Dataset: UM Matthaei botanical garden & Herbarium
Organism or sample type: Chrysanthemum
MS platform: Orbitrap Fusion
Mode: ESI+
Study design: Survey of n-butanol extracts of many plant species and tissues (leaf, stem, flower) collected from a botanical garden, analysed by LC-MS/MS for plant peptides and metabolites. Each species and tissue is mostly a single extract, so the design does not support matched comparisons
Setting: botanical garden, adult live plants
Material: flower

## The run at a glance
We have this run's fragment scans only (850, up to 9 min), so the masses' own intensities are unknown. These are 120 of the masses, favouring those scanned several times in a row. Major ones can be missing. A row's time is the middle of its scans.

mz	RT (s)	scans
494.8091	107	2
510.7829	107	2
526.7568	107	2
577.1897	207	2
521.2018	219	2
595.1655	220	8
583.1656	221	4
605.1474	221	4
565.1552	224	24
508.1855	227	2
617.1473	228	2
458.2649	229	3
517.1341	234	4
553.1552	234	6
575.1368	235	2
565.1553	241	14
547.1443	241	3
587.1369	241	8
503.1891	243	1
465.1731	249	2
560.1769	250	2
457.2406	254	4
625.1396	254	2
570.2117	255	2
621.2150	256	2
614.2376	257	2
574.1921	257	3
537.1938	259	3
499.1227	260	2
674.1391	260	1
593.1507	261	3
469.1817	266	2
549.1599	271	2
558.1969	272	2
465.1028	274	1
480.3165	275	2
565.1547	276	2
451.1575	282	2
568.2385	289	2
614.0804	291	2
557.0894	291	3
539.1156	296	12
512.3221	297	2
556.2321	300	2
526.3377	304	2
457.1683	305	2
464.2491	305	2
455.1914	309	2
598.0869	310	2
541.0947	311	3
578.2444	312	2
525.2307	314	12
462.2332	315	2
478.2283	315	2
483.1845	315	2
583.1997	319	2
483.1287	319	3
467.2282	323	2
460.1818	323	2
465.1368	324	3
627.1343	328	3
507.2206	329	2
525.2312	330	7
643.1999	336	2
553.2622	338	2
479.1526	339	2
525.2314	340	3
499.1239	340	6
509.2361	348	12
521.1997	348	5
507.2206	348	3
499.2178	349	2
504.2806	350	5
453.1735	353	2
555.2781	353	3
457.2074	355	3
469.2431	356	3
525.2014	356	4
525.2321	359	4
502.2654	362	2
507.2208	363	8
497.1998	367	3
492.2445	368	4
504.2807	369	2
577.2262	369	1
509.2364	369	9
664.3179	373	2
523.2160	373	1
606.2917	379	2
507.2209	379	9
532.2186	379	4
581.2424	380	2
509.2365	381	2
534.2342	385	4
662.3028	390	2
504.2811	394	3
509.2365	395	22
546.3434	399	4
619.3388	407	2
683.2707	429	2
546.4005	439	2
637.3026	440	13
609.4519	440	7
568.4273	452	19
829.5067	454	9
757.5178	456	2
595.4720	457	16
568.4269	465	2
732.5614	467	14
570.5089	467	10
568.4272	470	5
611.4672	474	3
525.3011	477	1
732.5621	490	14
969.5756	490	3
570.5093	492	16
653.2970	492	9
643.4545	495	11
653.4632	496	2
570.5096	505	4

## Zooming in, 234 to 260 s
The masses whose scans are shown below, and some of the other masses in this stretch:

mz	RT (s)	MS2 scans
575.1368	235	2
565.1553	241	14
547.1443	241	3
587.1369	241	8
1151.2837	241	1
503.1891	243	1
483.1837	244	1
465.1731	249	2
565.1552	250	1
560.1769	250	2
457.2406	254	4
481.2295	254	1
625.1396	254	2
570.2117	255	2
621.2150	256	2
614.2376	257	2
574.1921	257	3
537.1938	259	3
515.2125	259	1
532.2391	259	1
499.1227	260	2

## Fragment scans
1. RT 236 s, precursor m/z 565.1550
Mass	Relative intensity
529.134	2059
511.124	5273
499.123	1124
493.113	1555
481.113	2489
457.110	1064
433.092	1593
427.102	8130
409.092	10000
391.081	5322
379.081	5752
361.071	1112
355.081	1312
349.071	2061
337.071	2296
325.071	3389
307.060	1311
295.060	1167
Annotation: C26H28O14, seen as [M+H]+. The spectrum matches Isoschaftoside, O=c1cc(-c2ccc(O)cc2)oc2c(C3OC(CO)C(O)C(O)C3O)c(O)c(C3OCC(O)C(O)C3O)c(O)c12 (MSI level 2). Alternative with the same formula: Schaftoside (O=c1cc(-c2ccc(O)cc2)oc2c(C3OCC(O)C(O)C3O)c(O)c(C3OC(CO)C(O)C(O)C3O)c(O)c12). (Phenylpropanoids and polyketides > Flavonoids).
Annotated peaks: 529.134 C26H25O12+ (2 H2O lost) | 511.124 C26H23O11+ (3 H2O lost) | 499.123 C25H23O11+ | 493.113 C26H21O10+ | 481.113 C25H21O10+ | 433.092 C24H17O8+ | 427.102 C22H19O9+ (C4H10O5 lost) | 355.081 C19H15O7+ | 337.071 C19H13O6+ | 325.071 C18H13O6+ | 307.060 C18H11O5+ | 295.060 C17H11O5+

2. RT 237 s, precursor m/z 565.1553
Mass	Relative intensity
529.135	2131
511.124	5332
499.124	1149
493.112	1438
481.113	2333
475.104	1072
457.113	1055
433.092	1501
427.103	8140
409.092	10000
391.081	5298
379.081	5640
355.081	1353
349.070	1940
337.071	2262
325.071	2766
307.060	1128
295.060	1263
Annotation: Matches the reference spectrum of Isoschaftoside. Formula C26H28O14, ion [M+H]+, structure OC1C(O)COC(c2c(O)c(C3OC(CO)C(O)C(O)C3O)c3oc(-c4ccc(O)cc4)cc(=O)c3c2O)C1O. Alternative with the same formula: Schaftoside (O=c1cc(-c2ccc(O)cc2)oc2c(C3OCC(O)C(O)C3O)c(O)c(C3OC(CO)C(O)C(O)C3O)c(O)c12).
Annotated peaks: 529.135 C26H25O12+ (2 H2O lost) | 511.124 C26H23O11+ (3 H2O lost) | 499.124 C25H23O11+ | 493.112 C26H21O10+ | 481.113 C25H21O10+ | 475.104 C26H19O9+ | 433.092 C24H17O8+ | 427.103 C22H19O9+ (C4H10O5 lost) | 355.081 C19H15O7+ | 337.071 C19H13O6+ | 325.071 C18H13O6+ | 307.060 C18H11O5+ | 295.060 C17H11O5+

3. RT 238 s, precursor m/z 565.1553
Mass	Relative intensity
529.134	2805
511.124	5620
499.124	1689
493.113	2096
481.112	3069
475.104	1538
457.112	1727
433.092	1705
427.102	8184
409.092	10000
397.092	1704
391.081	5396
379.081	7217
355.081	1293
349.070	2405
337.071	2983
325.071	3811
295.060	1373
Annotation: Level 2: Isoschaftoside | C26H28O14 | [M+H]+ | c1cc(O)ccc1-c1cc(=O)c2c(O)c(C3OCC(O)C(O)C3O)c(O)c(C3OC(CO)C(O)C(O)C3O)c2o1 Ambiguous: Schaftoside (O=c1cc(-c2ccc(O)cc2)oc2c(C3OCC(O)C(O)C3O)c(O)c(C3OC(CO)C(O)C(O)C3O)c(O)c12) fits too.
Annotated peaks: 529.134 C26H25O12+ (2 H2O lost) | 511.124 C26H23O11+ (3 H2O lost) | 499.124 C25H23O11+ | 493.113 C26H21O10+ | 481.112 C25H21O10+ | 475.104 C26H19O9+ | 457.112 C23H21O10+ (C3H8O4 lost) | 433.092 C24H17O8+ | 427.102 C22H19O9+ (C4H10O5 lost) | 397.092 C21H17O8+ (C5H12O6 lost) | 355.081 C19H15O7+ | 337.071 C19H13O6+ | 325.071 C18H13O6+ | 295.060 C17H11O5+

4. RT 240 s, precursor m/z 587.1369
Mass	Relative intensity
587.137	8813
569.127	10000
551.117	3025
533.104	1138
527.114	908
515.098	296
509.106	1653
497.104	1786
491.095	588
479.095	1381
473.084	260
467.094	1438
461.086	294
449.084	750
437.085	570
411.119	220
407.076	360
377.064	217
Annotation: Elutes with scan 1, and together they fit one molecule, C26H28O14, as [M+H]+ there and [M+Na]+ here. Without that clue: [M+Na]+ of C26H28O14. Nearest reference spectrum Schaftoside, O=c1cc(-c2ccc(O)cc2)oc2c(C3OCC(O)C(O)C3O)c(O)c(C3OC(CO)C(O)C(O)C3O)c(O)c12; the fit is partial, so an isomer is as likely. The spectrum does not separate it from Isoschaftoside (O=c1cc(-c2ccc(O)cc2)oc2c(C3OC(CO)C(O)C(O)C3O)c(O)c(C3OCC(O)C(O)C3O)c(O)c12).
Annotated peaks: 587.137 C26H28NaO14+ precursor | 569.127 C26H26NaO13+ (H2O lost) | 527.114 C24H24NaO12+ (C2H4O2 lost) | 497.104 C23H22NaO11+ (C3H6O3 lost) | 467.094 C22H20NaO10+ (C4H8O4 lost) | 449.084 C22H18NaO9+ (C4H10O5 lost) | 437.085 C21H18NaO9+ (C5H10O5 lost) | 407.076 C20H16NaO8+ (C6H12O6 lost) | 377.064 C19H14NaO7+

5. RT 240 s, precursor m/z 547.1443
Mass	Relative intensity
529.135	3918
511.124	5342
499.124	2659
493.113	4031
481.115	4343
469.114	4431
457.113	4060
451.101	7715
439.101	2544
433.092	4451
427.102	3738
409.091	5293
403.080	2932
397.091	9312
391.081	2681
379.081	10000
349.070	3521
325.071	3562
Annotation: Comes out with scan 1, and together they fit one molecule, C26H28O14, as [M+H]+ there and [M+H-H2O]+ here. So this ion is probably C26H27O13+.
Annotated peaks: 529.135 C26H25O12+ (H2O lost) | 511.124 C26H23O11+ (2 H2O lost) | 499.124 C25H23O11+ (CH4O2 lost) | 493.113 C26H21O10+ (3 H2O lost) | 481.115 C25H21O10+ | 469.114 C24H21O10+ (C2H6O3 lost) | 457.113 C23H21O10+ (C3H6O3 lost) | 451.101 C24H19O9+ | 439.101 C23H19O9+ (C3H8O4 lost) | 433.092 C24H17O8+ | 427.102 C22H19O9+ (C4H8O4 lost) | 409.091 C22H17O8+ (C4H10O5 lost) | 403.080 C23H15O7+ | 397.091 C21H17O8+ (C5H10O5 lost) | 379.081 C21H15O7+ (C5H12O6 lost) | 349.070 C20H13O6+ (C6H14O7 lost) | 325.071 C18H13O6+

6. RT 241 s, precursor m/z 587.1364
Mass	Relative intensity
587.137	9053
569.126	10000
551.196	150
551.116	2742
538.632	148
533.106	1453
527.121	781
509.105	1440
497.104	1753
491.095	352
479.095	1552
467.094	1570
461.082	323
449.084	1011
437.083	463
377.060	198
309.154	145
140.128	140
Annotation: Comes out with scan 1, and together they fit one molecule, C26H28O14, as [M+H]+ there and [M+Na]+ here. Going by this scan only: C26H28O14, [M+Na]+: Schaftoside or an isomer (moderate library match). O=c1cc(-c2ccc(O)cc2)oc2c(C3OCC(O)C(O)C3O)c(O)c(C3OC(CO)C(O)C(O)C3O)c(O)c12 The isomer Isoschaftoside (O=c1cc(-c2ccc(O)cc2)oc2c(C3OC(CO)C(O)C(O)C3O)c(O)c(C3OCC(O)C(O)C3O)c(O)c12) fits about as well. Class: Phenylpropanoids and polyketides / Flavonoids.
Annotated peaks: 587.137 C26H28NaO14+ precursor | 569.126 C26H26NaO13+ (H2O lost) | 527.121 C26H23O12+ | 509.105 C24H22NaO11+ (C2H6O3 lost) | 497.104 C23H22NaO11+ (C3H6O3 lost) | 479.095 C23H20NaO10+ (C3H8O4 lost) | 467.094 C22H20NaO10+ (C4H8O4 lost) | 449.084 C22H18NaO9+ (C4H10O5 lost) | 437.083 C21H18NaO9+ (C5H10O5 lost)

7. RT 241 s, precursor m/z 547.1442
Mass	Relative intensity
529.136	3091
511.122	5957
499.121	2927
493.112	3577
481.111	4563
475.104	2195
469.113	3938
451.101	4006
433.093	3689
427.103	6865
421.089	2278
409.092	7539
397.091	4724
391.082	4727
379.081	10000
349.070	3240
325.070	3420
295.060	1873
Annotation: Elutes with scan 1, and together they fit one molecule, C26H28O14, as [M+H]+ there and [M+H-H2O]+ here. The ion is then C26H27O13+.
Annotated peaks: 529.136 C26H25O12+ (H2O lost) | 511.122 C26H23O11+ (2 H2O lost) | 499.121 C25H23O11+ (CH4O2 lost) | 493.112 C26H21O10+ (3 H2O lost) | 481.111 C25H21O10+ | 475.104 C26H19O9+ | 469.113 C24H21O10+ (C2H6O3 lost) | 451.101 C24H19O9+ | 433.093 C24H17O8+ | 427.103 C22H19O9+ (C4H8O4 lost) | 409.092 C22H17O8+ (C4H10O5 lost) | 397.091 C21H17O8+ (C5H10O5 lost) | 379.081 C21H15O7+ (C5H12O6 lost) | 349.070 C20H13O6+ (C6H14O7 lost) | 325.070 C18H13O6+ | 295.060 C17H11O5+

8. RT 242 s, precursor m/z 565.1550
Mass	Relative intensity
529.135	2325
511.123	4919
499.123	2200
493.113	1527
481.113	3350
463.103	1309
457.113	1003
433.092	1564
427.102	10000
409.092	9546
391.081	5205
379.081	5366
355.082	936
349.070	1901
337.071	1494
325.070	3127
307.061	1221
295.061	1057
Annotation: [M+H]+ of Isoschaftoside (C26H28O14); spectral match. O=c1cc(-c2ccc(O)cc2)oc2c(C3OC(CO)C(O)C(O)C3O)c(O)c(C3OCC(O)C(O)C3O)c(O)c12 The spectrum does not separate it from Schaftoside (O=c1cc(-c2ccc(O)cc2)oc2c(C3OCC(O)C(O)C3O)c(O)c(C3OC(CO)C(O)C(O)C3O)c(O)c12). Belongs to Phenylpropanoids and polyketides > Flavonoids.
Annotated peaks: 529.135 C26H25O12+ (2 H2O lost) | 511.123 C26H23O11+ (3 H2O lost) | 499.123 C25H23O11+ | 493.113 C26H21O10+ | 481.113 C25H21O10+ | 463.103 C25H19O9+ | 433.092 C24H17O8+ | 427.102 C22H19O9+ (C4H10O5 lost) | 355.082 C19H15O7+ | 337.071 C19H13O6+ | 325.070 C18H13O6+ | 307.061 C18H11O5+ | 295.061 C17H11O5+

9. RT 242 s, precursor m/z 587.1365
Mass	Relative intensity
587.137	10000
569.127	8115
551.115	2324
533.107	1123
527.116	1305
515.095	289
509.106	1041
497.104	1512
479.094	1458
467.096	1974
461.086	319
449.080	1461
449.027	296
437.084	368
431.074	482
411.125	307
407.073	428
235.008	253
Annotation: Comes out with scan 1, and the two masses fit one molecule, C26H28O14, as [M+H]+ there and [M+Na]+ here. Without that clue: Formula C26H28O14, ion [M+Na]+. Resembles Schaftoside (O=c1cc(-c2ccc(O)cc2)oc2c(C3OCC(O)C(O)C3O)c(O)c(C3OC(CO)C(O)C(O)C3O)c(O)c12) but not peak for peak; possibly an isomer. The spectrum does not separate it from Isoschaftoside (O=c1cc(-c2ccc(O)cc2)oc2c(C3OC(CO)C(O)C(O)C3O)c(O)c(C3OCC(O)C(O)C3O)c(O)c12). (Phenylpropanoids and polyketides / Flavonoids).
Annotated peaks: 587.137 C26H28NaO14+ precursor | 569.127 C26H26NaO13+ (H2O lost) | 527.116 C24H24NaO12+ (C2H4O2 lost) | 497.104 C23H22NaO11+ (C3H6O3 lost) | 479.094 C23H20NaO10+ (C3H8O4 lost) | 437.084 C21H18NaO9+ (C5H10O5 lost) | 407.073 C20H16NaO8+ (C6H12O6 lost)

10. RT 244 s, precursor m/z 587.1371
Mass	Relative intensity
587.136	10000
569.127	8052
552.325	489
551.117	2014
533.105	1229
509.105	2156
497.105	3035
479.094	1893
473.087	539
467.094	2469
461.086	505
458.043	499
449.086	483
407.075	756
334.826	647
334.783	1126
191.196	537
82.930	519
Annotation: Comes out with scan 1, and together they fit one molecule, C26H28O14, as [M+H]+ there and [M+Na]+ here. So this ion is probably C26H28NaO14+.
Annotated peaks: 587.136 C26H28NaO14+ precursor | 569.127 C26H26NaO13+ (H2O lost) | 509.105 C24H22NaO11+ (C2H6O3 lost) | 497.105 C23H22NaO11+ (C3H6O3 lost) | 479.094 C23H20NaO10+ (C3H8O4 lost) | 467.094 C22H20NaO10+ (C4H8O4 lost) | 407.075 C20H16NaO8+ (C6H12O6 lost)

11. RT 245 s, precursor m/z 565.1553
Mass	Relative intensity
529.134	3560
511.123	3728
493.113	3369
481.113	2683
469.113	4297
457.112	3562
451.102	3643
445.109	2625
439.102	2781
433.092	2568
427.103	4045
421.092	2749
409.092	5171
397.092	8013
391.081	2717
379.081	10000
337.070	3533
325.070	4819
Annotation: Ion formula C26H29O14+; adduct and structure open. (p = 1.00). Likely class: Flavonoids.
Annotated peaks: 529.134 C26H25O12+ (2 H2O lost) | 511.123 C26H23O11+ (3 H2O lost) | 493.113 C26H21O10+ | 481.113 C25H21O10+ | 469.113 C24H21O10+ | 457.112 C23H21O10+ (C3H8O4 lost) | 451.102 C24H19O9+ | 439.102 C23H19O9+ | 433.092 C24H17O8+ | 427.103 C22H19O9+ (C4H10O5 lost) | 421.092 C23H17O8+ | 397.092 C21H17O8+ (C5H12O6 lost) | 337.070 C19H13O6+ | 325.070 C18H13O6+

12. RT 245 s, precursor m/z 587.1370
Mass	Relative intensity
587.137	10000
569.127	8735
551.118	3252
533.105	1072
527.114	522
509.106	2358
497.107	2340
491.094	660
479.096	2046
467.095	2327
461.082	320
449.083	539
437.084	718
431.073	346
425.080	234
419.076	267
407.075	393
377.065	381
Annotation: Elutes with scan 1, and together they fit one molecule, C26H28O14, as [M+H]+ there and [M+Na]+ here. Going by this scan only: C26H28O14, [M+Na]+: Schaftoside or an isomer (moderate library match). O=c1cc(-c2ccc(O)cc2)oc2c(C3OCC(O)C(O)C3O)c(O)c(C3OC(CO)C(O)C(O)C3O)c(O)c12 The spectrum does not separate it from Isoschaftoside (O=c1cc(-c2ccc(O)cc2)oc2c(C3OC(CO)C(O)C(O)C3O)c(O)c(C3OCC(O)C(O)C3O)c(O)c12).
Annotated peaks: 587.137 C26H28NaO14+ precursor | 569.127 C26H26NaO13+ (H2O lost) | 527.114 C24H24NaO12+ (C2H4O2 lost) | 467.095 C22H20NaO10+ (C4H8O4 lost) | 449.083 C22H18NaO9+ (C4H10O5 lost) | 437.084 C21H18NaO9+ (C5H10O5 lost) | 407.075 C20H16NaO8+ (C6H12O6 lost) | 377.065 C19H14NaO7+

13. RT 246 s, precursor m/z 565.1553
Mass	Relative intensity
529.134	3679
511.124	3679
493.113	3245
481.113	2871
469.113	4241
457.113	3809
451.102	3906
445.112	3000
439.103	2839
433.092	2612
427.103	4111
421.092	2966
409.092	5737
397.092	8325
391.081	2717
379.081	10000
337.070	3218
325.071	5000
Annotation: Ion formula C26H29O14+; adduct and structure open. (p = 1.00). Likely class: Flavonoids.
Annotated peaks: 529.134 C26H25O12+ (2 H2O lost) | 511.124 C26H23O11+ (3 H2O lost) | 493.113 C26H21O10+ | 481.113 C25H21O10+ | 469.113 C24H21O10+ | 457.113 C23H21O10+ (C3H8O4 lost) | 451.102 C24H19O9+ | 445.112 C22H21O10+ (C4H8O4 lost) | 439.103 C23H19O9+ | 433.092 C24H17O8+ | 427.103 C22H19O9+ (C4H10O5 lost) | 421.092 C23H17O8+ | 397.092 C21H17O8+ (C5H12O6 lost) | 337.070 C19H13O6+ | 325.071 C18H13O6+

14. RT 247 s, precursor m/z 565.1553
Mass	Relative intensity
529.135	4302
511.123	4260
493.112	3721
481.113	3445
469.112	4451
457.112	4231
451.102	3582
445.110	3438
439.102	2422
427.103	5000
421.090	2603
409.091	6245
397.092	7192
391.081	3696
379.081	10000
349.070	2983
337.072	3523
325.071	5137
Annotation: Ion formula C26H29O14+; adduct and structure open. (p = 1.00).
Annotated peaks: 529.135 C26H25O12+ (2 H2O lost) | 511.123 C26H23O11+ (3 H2O lost) | 493.112 C26H21O10+ | 481.113 C25H21O10+ | 469.112 C24H21O10+ | 457.112 C23H21O10+ (C3H8O4 lost) | 451.102 C24H19O9+ | 439.102 C23H19O9+ | 427.103 C22H19O9+ (C4H10O5 lost) | 397.092 C21H17O8+ (C5H12O6 lost) | 337.072 C19H13O6+ | 325.071 C18H13O6+

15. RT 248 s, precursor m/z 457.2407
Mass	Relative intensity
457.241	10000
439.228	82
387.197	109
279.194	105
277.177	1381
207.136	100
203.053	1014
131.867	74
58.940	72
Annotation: Likely formula C21H38O9 ([M+Na]+, ion C21H38NaO9+). (p = 0.99). Likely class: Prenol lipids.
Annotated peaks: 457.241 C21H38NaO9+ precursor | 279.194 C15H28NaO3+ (C6H10O6 lost) | 277.177 C15H26NaO3+ (C6H12O6 lost) | 207.136 C11H20NaO2+ | 203.053 C6H12NaO6+

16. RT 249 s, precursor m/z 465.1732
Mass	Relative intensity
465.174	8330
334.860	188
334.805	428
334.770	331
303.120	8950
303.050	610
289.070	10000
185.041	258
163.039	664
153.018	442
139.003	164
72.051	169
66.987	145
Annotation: Likely formula C21H30O10 ([M+Na]+, ion C21H30NaO10+).

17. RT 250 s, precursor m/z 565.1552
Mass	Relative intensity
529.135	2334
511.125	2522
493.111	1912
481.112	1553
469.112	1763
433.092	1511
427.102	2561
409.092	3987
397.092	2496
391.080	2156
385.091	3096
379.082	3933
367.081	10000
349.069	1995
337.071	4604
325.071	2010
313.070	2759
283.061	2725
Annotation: Level 3: C26H28O14 | [M+H]+ | Schaftoside or isomer | O=c1cc(-c2ccc(O)cc2)oc2c(C3OCC(O)C(O)C3O)c(O)c(C3OC(CO)C(O)C(O)C3O)c(O)c12 The spectrum does not separate it from Isoschaftoside (O=c1cc(-c2ccc(O)cc2)oc2c(C3OC(CO)C(O)C(O)C3O)c(O)c(C3OCC(O)C(O)C3O)c(O)c12).
Annotated peaks: 529.135 C26H25O12+ (2 H2O lost) | 511.125 C26H23O11+ (3 H2O lost) | 493.111 C26H21O10+ | 481.112 C25H21O10+ | 469.112 C24H21O10+ | 433.092 C24H17O8+ | 427.102 C22H19O9+ (C4H10O5 lost) | 397.092 C21H17O8+ (C5H12O6 lost) | 367.081 C20H15O7+ (C6H14O7 lost) | 337.071 C19H13O6+ | 325.071 C18H13O6+

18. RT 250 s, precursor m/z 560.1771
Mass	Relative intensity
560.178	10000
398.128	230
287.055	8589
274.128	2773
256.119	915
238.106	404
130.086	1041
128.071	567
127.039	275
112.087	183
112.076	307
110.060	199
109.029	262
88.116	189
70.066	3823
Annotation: Best ion formula, uncertain: C27H30NO12+. A better scan would help confirm this. (p = 0.70).
Ranked candidates for C27H29NO12 [M+H]+: O=C(O)C1CCCN1Cc1c(O)c(C2OC(CO)C(O)C(O)C2O)c(O)c2c(=O)cc(-c3ccc(O)cc3)oc12 (in silico): 0.08 | O=C(O)C1CCCN1Cc1c(O)c(C2OC(CO)C(O)C(O)C2O)c2oc(-c3ccc(O)cc3)cc(=O)c2c1O (in silico): 0.03 | not listed: 0.89
Annotated peaks: 560.178 C27H30NO12+ precursor | 287.055 C15H11O6+ | 274.128 C12H20NO6+ | 256.119 C12H18NO5+ | 238.106 C12H16NO4+ | 130.086 C6H12NO2+ | 128.071 C6H10NO2+ | 70.066 C4H8N+

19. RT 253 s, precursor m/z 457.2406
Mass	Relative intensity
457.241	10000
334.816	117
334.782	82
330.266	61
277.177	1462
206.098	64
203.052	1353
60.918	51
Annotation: Ion formula C21H38NaO9+; adduct and structure open. (p = 0.90).
Annotated peaks: 457.241 C21H38NaO9+ precursor | 277.177 C15H26NaO3+ (C6H12O6 lost) | 203.052 C6H12NaO6+

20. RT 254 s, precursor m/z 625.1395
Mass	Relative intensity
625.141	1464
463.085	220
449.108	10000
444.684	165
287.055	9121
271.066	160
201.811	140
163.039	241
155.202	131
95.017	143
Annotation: Likely formula C27H28O17 ([M+H]+, ion C27H29O17+). (p = 0.87). Likely class: Flavonoids.
Ranked candidates for C27H28O17 [M+H]+: Luteolin 4'-glucoside 7-galacturonide, O=C(O)C1OC(Oc2cc(O)c3c(=O)cc(-c4ccc(OC5OC(CO)C(O)C(O)C5O)c(O)c4)oc3c2)C(O)C(O)C1O: 0.12 | O=C(O)C1OC(OC2C(Oc3cc(O)c4c(=O)cc(-c5ccc(O)c(O)c5)oc4c3)OC(CO)C(O)C2O)C(O)C(O)C1O: 0.04 | not listed: 0.84
Annotated peaks: 625.141 C27H29O17+ precursor | 449.108 C21H21O11+ (C6H8O6 lost) | 287.055 C15H11O6+

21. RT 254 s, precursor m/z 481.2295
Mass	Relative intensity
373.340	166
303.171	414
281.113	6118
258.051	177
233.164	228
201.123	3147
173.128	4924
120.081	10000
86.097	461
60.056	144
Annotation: Likely formula C22H32N4O8 ([M+H]+, ion C22H33N4O8+). (p = 1.00). Likely class: Polypeptides.
Ranked candidates for C22H32N4O8 [M+H]+: CC(C)CC(NC(=O)C(N)CO)C(=O)NC(Cc1ccccc1)C(=O)NC(CC(=O)O)C(=O)O (in silico): 0.15 | CCC(C)C(NC(=O)C(N)CO)C(=O)NC(Cc1ccccc1)C(=O)NC(CC(=O)O)C(=O)O (in silico): 0.06 | not listed: 0.79
Annotated peaks: 303.171 C17H23N2O3+ (C5H10N2O5 lost) | 281.113 C13H17N2O5+ | 201.123 C9H17N2O3+ | 173.128 C8H17N2O2+ | 120.081 C8H10N+ | 86.097 C5H12N+

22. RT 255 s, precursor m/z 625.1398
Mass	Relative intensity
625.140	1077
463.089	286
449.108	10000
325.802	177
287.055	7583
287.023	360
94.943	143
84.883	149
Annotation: Likely formula C27H28O17 ([M+H]+, ion C27H29O17+). (p = 0.86). Likely class: Flavonoids.
Ranked candidates for C27H28O17 [M+H]+: Luteolin 4'-glucoside 7-galacturonide, O=C(O)C1OC(Oc2cc(O)c3c(=O)cc(-c4ccc(OC5OC(CO)C(O)C(O)C5O)c(O)c4)oc3c2)C(O)C(O)C1O: 0.12 | O=C(O)C1OC(OC2C(Oc3cc(O)c4c(=O)cc(-c5ccc(O)c(O)c5)oc4c3)OC(CO)C(O)C2O)C(O)C(O)C1O: 0.04 | not listed: 0.84
Annotated peaks: 625.140 C27H29O17+ precursor | 449.108 C21H21O11+ (C6H8O6 lost) | 287.055 C15H11O6+

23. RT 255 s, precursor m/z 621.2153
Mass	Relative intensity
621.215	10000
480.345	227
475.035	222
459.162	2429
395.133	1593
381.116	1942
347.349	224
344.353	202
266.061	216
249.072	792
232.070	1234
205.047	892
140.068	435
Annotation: Likely formula C28H38O14 ([M+Na]+, ion C28H38NaO14+). (p = 0.97). Likely class: Lignan glycosides.
Ranked candidates for C28H38O14 [M+Na]+: COc1cc(C=CCO)cc(OC)c1OC(CO)C(O)c1cc(OC)c(OC2OC(CO)C(O)C(O)C2O)c(OC)c1: 0.44 | COc1cc(C(O)C(COC2OC(CO)C(O)C(O)C2O)Oc2c(OC)cc(CC=CO)cc2OC)cc(OC)c1O: 0.04 | COc1cc(OC(CO)C(O)c2cc(OC)c(OC3OC(CO)C(O)C(O)C3O)c(OC)c2)c(OC)cc1C=CCO: 0.04 | not listed: 0.48
Annotated peaks: 621.215 C28H38NaO14+ precursor | 459.162 C22H28NaO9+ (C6H10O5 lost) | 381.116 C16H22NaO9+ | 249.072 C11H14NaO5+ | 232.070 C11H13NaO4+• | 205.047 C9H10NaO4+

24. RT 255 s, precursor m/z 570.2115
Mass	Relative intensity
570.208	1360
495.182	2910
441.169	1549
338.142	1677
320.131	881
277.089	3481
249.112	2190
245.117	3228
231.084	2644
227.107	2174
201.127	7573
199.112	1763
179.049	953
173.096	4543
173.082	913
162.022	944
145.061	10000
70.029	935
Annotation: Ranked ion formulas (unconfirmed): C25H36N3O10S+ 0.08. Precursor loses C5H7NO3 to 441.169. Low-mass fragments fit 145.061 C5H9N2O3+, 70.029 C3H4NO+.

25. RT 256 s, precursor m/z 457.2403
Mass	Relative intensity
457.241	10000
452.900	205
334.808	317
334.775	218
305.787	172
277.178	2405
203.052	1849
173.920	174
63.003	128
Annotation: Best ion formula, uncertain: C21H38NaO9+. (p = 0.78).
Annotated peaks: 457.241 C21H38NaO9+ precursor | 277.178 C15H26NaO3+ (C6H12O6 lost) | 203.052 C6H12NaO6+

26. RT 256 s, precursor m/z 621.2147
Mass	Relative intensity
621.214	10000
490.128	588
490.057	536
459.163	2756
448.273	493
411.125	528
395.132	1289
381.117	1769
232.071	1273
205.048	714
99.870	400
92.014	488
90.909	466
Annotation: Likely formula C28H38O14 ([M+Na]+, ion C28H38NaO14+). (p = 0.95). Likely class: Lignan glycosides.
Ranked candidates for C28H38O14 [M+Na]+: COc1cc(C=CCO)cc(OC)c1OC(CO)C(O)c1cc(OC)c(OC2OC(CO)C(O)C(O)C2O)c(OC)c1: 0.44 | COc1cc(C(O)C(COC2OC(CO)C(O)C(O)C2O)Oc2c(OC)cc(CC=CO)cc2OC)cc(OC)c1O: 0.04 | COc1cc(OC(CO)C(O)c2cc(OC)c(OC3OC(CO)C(O)C(O)C3O)c(OC)c2)c(OC)cc1C=CCO: 0.04 | not listed: 0.48
Annotated peaks: 621.214 C28H38NaO14+ precursor | 490.128 C18H27NaO14+• | 459.163 C22H28NaO9+ (C6H10O5 lost) | 411.125 C17H24NaO10+ | 232.071 C11H13NaO4+• | 205.048 C9H10NaO4+

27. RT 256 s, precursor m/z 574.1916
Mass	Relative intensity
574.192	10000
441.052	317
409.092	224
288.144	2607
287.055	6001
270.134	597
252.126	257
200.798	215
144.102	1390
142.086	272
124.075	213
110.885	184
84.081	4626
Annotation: Ranked ion formulas (unconfirmed): C28H32NO12+ 0.79. Assuming C28H32NO12+: peaks explained: 288.144 C13H22NO6+, 287.055 C15H11O6+, 270.134 C13H20NO5+.

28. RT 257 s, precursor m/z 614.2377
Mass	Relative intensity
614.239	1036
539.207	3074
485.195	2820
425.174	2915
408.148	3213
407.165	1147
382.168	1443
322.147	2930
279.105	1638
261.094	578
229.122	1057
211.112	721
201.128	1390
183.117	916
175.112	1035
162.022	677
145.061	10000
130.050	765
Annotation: Ranked ion formulas (unconfirmed): C27H40N3O11S+ 0.17. Precursor loses C2H5NO2 to 539.207, C5H7NO3 to 485.195. Low-mass fragments fit 145.061 C5H9N2O3+, 130.050 C5H8NO3+.

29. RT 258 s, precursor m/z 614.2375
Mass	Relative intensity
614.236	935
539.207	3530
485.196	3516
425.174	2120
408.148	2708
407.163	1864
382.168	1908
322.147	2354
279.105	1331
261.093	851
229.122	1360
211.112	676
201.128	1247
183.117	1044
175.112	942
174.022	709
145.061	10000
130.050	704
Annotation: Ranked ion formulas (unconfirmed): C27H40N3O11S+ 0.21. Precursor loses C2H5NO2 to 539.207, C5H7NO3 to 485.196. Low-mass fragments fit 145.061 C5H9N2O3+, 130.050 C5H8NO3+.

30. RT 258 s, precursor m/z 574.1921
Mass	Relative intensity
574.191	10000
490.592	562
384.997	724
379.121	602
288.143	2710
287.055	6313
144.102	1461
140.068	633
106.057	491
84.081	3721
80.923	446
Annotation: Low-mass fragments fit 144.102 C7H14NO2+, 84.081 C5H10N+. Often a marker: 84.081 (lysine or pipecolate immonium); isomers are possible.

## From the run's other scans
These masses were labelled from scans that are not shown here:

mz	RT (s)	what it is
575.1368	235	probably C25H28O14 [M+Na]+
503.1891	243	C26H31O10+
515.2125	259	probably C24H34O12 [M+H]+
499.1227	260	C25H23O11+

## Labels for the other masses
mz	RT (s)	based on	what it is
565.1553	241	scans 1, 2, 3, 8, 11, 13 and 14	putatively Isoschaftoside or an isomer, C26H28O14 [M+H]+
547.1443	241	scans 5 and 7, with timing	probably [M+H-H2O]+ of the molecule that gives 565.1553 (putatively Isoschaftoside or an isomer)
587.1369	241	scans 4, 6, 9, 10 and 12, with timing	tentatively Schaftoside or an isomer, C26H28O14 [M+Na]+, though it may just be [M+Na]+ of the molecule that gives 565.1553 (putatively Isoschaftoside or an isomer)
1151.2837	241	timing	probably [2M+Na]+ of the molecule that gives 565.1553 (putatively Isoschaftoside or an isomer)
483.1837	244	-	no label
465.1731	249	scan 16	probably C21H30O10 [M+Na]+
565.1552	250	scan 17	tentatively Schaftoside or an isomer, C26H28O14 [M+H]+
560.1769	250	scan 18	tentatively C27H30NO12+
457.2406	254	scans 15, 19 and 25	probably C21H38O9 [M+Na]+
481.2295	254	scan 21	probably C22H32N4O8 [M+H]+
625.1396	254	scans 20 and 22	probably C27H28O17 [M+H]+
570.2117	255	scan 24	no label
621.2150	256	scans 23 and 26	probably C28H38O14 [M+Na]+
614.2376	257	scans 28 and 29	no label
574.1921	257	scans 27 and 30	no label
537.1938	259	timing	probably [M+Na]+ of the molecule that gives 515.2125 (C24H34O12)
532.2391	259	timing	probably [M+NH4]+ of the molecule that gives 515.2125 (C24H34O12)

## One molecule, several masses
- At 241 s, 3 masses probably come from one molecule, putatively Isoschaftoside or an isomer (C26H28O14): 565.1553 [M+H]+, 547.1443 [M+H-H2O]+ and 1151.2837 [2M+Na]+.
- At 259 s, 3 masses probably come from one molecule, C24H34O12: 515.2125 [M+H]+, 537.1938 [M+Na]+ and 532.2391 [M+NH4]+.